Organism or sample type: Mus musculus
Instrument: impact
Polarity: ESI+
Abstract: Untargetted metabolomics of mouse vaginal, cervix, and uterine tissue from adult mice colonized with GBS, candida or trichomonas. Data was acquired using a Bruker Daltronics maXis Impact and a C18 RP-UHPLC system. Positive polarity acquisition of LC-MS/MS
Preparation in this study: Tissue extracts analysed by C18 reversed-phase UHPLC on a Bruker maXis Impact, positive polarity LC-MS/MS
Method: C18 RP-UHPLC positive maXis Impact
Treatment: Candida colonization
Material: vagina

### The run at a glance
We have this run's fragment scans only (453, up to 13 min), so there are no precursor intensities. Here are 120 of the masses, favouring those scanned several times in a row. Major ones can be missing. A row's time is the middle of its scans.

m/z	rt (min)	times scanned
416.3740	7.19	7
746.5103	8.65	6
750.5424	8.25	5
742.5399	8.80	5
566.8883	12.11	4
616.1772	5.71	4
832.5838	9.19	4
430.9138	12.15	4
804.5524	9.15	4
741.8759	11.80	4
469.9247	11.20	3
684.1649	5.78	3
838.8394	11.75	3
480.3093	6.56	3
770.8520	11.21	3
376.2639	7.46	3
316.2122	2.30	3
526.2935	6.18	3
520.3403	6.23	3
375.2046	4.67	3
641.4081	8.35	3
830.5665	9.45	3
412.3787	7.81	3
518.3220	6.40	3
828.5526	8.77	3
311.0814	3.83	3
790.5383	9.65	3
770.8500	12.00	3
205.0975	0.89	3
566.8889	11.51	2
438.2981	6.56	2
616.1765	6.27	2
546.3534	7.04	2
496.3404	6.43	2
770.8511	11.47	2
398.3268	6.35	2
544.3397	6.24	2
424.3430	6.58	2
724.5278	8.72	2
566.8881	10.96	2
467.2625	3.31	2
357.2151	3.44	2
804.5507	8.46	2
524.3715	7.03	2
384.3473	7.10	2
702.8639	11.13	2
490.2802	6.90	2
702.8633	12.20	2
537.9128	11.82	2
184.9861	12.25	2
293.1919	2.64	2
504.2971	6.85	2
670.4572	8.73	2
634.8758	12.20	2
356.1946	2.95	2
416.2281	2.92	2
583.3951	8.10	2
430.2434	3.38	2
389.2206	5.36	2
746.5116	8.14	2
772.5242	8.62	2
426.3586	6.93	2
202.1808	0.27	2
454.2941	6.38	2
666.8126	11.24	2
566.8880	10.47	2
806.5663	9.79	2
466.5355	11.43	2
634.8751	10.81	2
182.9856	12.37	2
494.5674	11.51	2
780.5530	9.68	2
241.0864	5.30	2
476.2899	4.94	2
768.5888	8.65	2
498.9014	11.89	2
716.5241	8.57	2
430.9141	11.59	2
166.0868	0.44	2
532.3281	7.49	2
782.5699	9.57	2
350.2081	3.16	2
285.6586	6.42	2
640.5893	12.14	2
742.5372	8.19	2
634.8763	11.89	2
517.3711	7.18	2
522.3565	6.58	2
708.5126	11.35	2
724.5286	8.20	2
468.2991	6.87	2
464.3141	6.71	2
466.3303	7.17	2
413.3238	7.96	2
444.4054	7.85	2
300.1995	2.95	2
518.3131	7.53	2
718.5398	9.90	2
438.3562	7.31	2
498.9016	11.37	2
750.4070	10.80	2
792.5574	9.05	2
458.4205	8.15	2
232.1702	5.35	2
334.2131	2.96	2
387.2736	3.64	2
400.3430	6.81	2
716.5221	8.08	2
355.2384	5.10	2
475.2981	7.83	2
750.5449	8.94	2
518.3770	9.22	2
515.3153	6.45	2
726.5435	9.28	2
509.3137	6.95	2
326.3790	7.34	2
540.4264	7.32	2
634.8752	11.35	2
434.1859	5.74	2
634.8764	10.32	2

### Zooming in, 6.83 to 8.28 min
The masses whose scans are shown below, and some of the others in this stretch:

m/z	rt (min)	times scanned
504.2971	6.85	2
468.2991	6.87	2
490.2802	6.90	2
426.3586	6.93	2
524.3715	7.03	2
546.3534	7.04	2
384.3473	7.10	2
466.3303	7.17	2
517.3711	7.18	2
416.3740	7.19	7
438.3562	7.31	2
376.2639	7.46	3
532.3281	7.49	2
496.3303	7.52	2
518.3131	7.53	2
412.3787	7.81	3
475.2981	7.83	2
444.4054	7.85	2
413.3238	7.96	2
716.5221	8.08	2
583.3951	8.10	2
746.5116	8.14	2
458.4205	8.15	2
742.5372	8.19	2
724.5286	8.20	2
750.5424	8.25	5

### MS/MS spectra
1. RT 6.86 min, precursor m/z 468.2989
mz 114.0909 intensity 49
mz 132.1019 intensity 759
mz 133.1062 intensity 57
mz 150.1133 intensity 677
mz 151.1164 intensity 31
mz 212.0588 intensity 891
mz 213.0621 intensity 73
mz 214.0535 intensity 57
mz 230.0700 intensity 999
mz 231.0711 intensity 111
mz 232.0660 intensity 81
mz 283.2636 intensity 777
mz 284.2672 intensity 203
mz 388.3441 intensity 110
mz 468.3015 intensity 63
C22H46NO7S+; most likely C22H45NO7S as [M+H]+. No structure assigned.
Peak assignments: m/z 114.0909 C6H12NO+; m/z 132.1019 C6H14NO2+; m/z 150.1133 C6H16NO3+; m/z 212.0588 C6H14NO5S+; m/z 214.0535 C9H12NO3S+; m/z 230.0700 C6H16NO6S+; m/z 283.2636 C18H35O2+ (C4H11NO5S lost); m/z 388.3441 C22H46NO4+ (SO3 lost); m/z 468.3015 precursor
Possible structures for C22H45NO7S [M+H]+ (probability): CCCCCCCCCCCCCCCC(=O)OCCN(CCO)CCOS(=O)(=O)O (in silico) (0.22); something else (0.78)

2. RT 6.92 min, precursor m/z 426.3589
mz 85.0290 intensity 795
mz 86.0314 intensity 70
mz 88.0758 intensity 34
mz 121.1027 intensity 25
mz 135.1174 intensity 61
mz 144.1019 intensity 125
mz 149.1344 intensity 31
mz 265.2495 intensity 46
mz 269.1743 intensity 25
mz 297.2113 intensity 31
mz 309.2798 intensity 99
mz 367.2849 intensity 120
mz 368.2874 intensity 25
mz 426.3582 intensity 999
[M+H]+ of CAR 18:1, C25H47NO4 (rule-based lipid annotation).
Peak assignments: m/z 85.0290 C4H5O2+; m/z 88.0758 C4H10NO+; m/z 135.1174 C10H15+; m/z 144.1019 C7H14NO2+; m/z 309.2798 C20H37O2+ (C5H11NO2 lost); m/z 367.2849 C22H39O4+ (C3H9N lost); m/z 426.3582 precursor

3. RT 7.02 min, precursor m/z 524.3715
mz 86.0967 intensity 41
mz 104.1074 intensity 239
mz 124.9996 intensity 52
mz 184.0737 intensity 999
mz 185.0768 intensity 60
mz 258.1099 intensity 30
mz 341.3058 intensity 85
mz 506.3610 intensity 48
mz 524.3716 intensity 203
Fragments are those of a lysophosphatidylcholine. Mass fits LPC 18:0, C26H54NO7P, as [M+H]+.
Peak assignments: m/z 86.0967 C5H12N+; m/z 104.1074 C5H14NO+; m/z 124.9996 C2H6O4P+; m/z 184.0737 C5H15NO4P+; m/z 341.3058 C21H41O3+ (C5H14NO4P lost); m/z 506.3610 C26H53NO6P+ (H2O lost); m/z 524.3716 precursor

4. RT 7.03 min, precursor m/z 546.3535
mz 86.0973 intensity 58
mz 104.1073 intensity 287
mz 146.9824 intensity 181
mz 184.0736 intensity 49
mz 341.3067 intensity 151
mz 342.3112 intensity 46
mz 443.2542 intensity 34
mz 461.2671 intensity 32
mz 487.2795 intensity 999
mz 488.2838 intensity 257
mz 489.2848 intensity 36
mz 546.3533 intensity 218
Elutes with scan 3, and the two masses fit one molecule, C26H54NO7P, as [M+H]+ there and [M+Na]+ here. [M+Na]+ of LPC 18:0, C26H54NO7P; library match, given at the level the spectrum supports.
Peak assignments: m/z 86.0973 C5H12N+; m/z 104.1073 C5H14NO+; m/z 146.9824 C2H5NaO4P+; m/z 341.3067 C21H41O3+; m/z 487.2795 C23H45NaO7P+ (C3H9N lost); m/z 546.3533 precursor

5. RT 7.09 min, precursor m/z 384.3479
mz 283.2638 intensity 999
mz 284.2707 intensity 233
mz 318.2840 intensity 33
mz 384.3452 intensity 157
Ion formula C23H46NO3+; adduct and structure open.
Peak assignments: m/z 283.2638 C18H35O2+ (C5H11NO lost); m/z 384.3452 precursor

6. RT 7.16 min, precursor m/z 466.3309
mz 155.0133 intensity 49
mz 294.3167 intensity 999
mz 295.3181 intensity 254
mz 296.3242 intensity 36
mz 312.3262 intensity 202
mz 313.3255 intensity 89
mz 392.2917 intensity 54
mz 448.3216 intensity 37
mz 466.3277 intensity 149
C23H49NO6P+; most likely C23H48NO6P as [M+H]+. No structure assigned.
Peak assignments: m/z 294.3167 C20H40N+ (C3H9O6P lost); m/z 312.3262 C20H42NO+ (C3H7O5P lost); m/z 392.2917 C20H43NO4P+ (C3H6O2 lost); m/z 466.3277 precursor
Possible structures for C23H48NO6P [M+H]+ (probability): CCCCCCCCC=CCCCCCCCCNCCOP(=O)(O)OCC(O)CO (in silico) (0.09); something else (0.91)

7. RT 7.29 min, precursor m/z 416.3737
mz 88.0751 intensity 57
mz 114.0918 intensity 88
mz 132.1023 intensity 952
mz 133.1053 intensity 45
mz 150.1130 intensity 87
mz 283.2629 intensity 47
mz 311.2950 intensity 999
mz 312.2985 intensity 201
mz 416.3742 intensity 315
Ion formula C24H50NO4+; adduct and structure open. Likely class: Fatty Acyls.
Peak assignments: m/z 88.0751 C4H10NO+; m/z 114.0918 C6H12NO+; m/z 132.1023 C6H14NO2+; m/z 150.1130 C6H16NO3+; m/z 283.2629 C18H35O2+ (C6H15NO2 lost); m/z 311.2950 C20H39O2+ (C4H11NO2 lost); m/z 416.3742 precursor

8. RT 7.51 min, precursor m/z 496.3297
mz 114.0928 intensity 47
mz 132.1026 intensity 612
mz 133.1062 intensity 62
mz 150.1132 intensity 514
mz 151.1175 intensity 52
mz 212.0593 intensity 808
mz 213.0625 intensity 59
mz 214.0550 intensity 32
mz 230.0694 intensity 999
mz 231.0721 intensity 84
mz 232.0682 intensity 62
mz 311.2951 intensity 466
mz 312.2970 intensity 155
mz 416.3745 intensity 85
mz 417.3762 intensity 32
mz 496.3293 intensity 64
C24H50NO7S+; most likely C24H49NO7S as [M+H]+. No structure assigned.
Peak assignments: m/z 132.1026 C6H14NO2+; m/z 150.1132 C6H16NO3+; m/z 212.0593 C6H14NO5S+; m/z 230.0694 C6H16NO6S+; m/z 311.2951 C20H39O2+ (C4H11NO5S lost); m/z 416.3745 C24H50NO4+ (SO3 lost); m/z 496.3293 precursor
Possible structures for C24H49NO7S [M+H]+ (probability): CCCCCCCCCCCCCCCCCC(=O)OCCN(CCO)CCOS(=O)(=O)O (in silico) (0.21); something else (0.79)

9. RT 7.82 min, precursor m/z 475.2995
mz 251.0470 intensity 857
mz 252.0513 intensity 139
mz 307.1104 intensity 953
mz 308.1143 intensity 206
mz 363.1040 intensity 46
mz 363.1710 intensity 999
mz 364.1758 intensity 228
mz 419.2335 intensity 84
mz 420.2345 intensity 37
C28H44O4P+; most likely C28H43O4P as [M+H]+. No structure assigned.
Peak assignments: m/z 251.0470 C12H12O4P+; m/z 307.1104 C16H20O4P+ (C12H24 lost); m/z 363.1710 C20H28O4P+ (C8H16 lost); m/z 419.2335 C24H36O4P+ (C4H8 lost)

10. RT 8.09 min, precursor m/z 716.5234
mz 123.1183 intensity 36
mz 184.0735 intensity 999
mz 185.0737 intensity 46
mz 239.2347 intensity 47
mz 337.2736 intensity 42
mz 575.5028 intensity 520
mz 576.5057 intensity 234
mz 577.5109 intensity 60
Ion formula C39H75NO8P+; adduct and structure open.
Peak assignments: m/z 184.0735 C5H15NO4P+; m/z 337.2736 C21H37O3+; m/z 575.5028 C37H67O4+ (C2H8NO4P lost)

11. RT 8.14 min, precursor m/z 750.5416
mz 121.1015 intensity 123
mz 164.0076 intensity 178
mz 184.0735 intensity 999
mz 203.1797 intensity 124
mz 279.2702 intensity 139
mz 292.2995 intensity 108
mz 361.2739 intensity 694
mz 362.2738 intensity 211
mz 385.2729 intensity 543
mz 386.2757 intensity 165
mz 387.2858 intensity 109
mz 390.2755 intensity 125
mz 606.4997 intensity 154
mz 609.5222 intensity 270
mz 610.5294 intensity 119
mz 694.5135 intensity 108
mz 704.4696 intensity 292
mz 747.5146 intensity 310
Ion formula C43H77NO7P+; adduct and structure open.
Peak assignments: m/z 121.1015 C9H13+; m/z 184.0735 C5H15NO4P+; m/z 203.1797 C15H23+; m/z 292.2995 C20H38N+; m/z 361.2739 C23H37O3+; m/z 390.2755 C20H41NO4P+; m/z 606.4997 C37H69NO3P+ (C6H8O4 lost); m/z 610.5294 C41H70O3+•

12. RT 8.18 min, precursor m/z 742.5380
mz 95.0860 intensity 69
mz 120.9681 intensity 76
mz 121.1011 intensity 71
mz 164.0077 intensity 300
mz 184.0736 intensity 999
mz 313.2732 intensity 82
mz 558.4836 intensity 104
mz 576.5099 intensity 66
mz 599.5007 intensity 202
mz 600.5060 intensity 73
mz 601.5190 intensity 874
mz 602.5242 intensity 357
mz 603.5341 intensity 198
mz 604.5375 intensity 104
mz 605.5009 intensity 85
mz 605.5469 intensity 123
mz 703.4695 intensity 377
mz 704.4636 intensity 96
Ion formula C41H77NO8P+; adduct and structure open.
Peak assignments: m/z 95.0860 C7H11+; m/z 120.9681 C2H2O4P+; m/z 121.1011 C9H13+; m/z 184.0736 C5H15NO4P+; m/z 313.2732 C19H37O3+; m/z 576.5099 C33H71NO4P+ (C8H6O4 lost); m/z 599.5007 C39H67O4+; m/z 601.5190 C39H69O4+ (C2H8NO4P lost); m/z 603.5341 C39H71O4+ (C2H6NO4P lost)

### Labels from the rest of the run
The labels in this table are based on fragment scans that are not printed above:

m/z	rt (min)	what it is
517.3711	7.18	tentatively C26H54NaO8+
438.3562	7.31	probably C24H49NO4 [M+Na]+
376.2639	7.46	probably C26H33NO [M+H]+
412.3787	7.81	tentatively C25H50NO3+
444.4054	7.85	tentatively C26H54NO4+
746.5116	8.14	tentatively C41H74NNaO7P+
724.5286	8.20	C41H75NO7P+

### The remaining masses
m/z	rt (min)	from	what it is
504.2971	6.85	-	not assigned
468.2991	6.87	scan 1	probably C22H45NO7S [M+H]+
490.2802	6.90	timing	probably [M+Na]+ of the molecule that gives 468.2991 (C22H45NO7S)
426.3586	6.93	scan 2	CAR 18:1, C25H47NO4 [M+H]+
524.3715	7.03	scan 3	LPC 18:0, C26H54NO7P [M+H]+
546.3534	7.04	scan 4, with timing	probably [M+Na]+ of the molecule that gives 524.3715 (LPC 18:0)
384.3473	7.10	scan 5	C23H46NO3+
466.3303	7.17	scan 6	probably C23H48NO6P [M+H]+
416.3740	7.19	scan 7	C24H50NO4+
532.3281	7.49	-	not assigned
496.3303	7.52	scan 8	probably C24H49NO7S [M+H]+
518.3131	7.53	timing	probably [M+Na]+ of the molecule that gives 496.3303 (C24H49NO7S)
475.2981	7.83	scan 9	probably C28H43O4P [M+H]+
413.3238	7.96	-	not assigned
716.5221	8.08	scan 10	C39H75NO8P+
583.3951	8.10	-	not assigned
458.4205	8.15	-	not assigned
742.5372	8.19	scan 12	C41H77NO8P+
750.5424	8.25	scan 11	C43H77NO7P+

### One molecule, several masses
- At 6.87 min, 2 masses probably come from one molecule, C22H45NO7S: 468.2991 [M+H]+ and 490.2802 [M+Na]+.
- At 7.03 min, 2 masses probably come from one molecule, LPC 18:0 (C26H54NO7P): 524.3715 [M+H]+ and 546.3534 [M+Na]+.
- At 7.52 min, 2 masses probably come from one molecule, C24H49NO7S: 496.3303 [M+H]+ and 518.3131 [M+Na]+.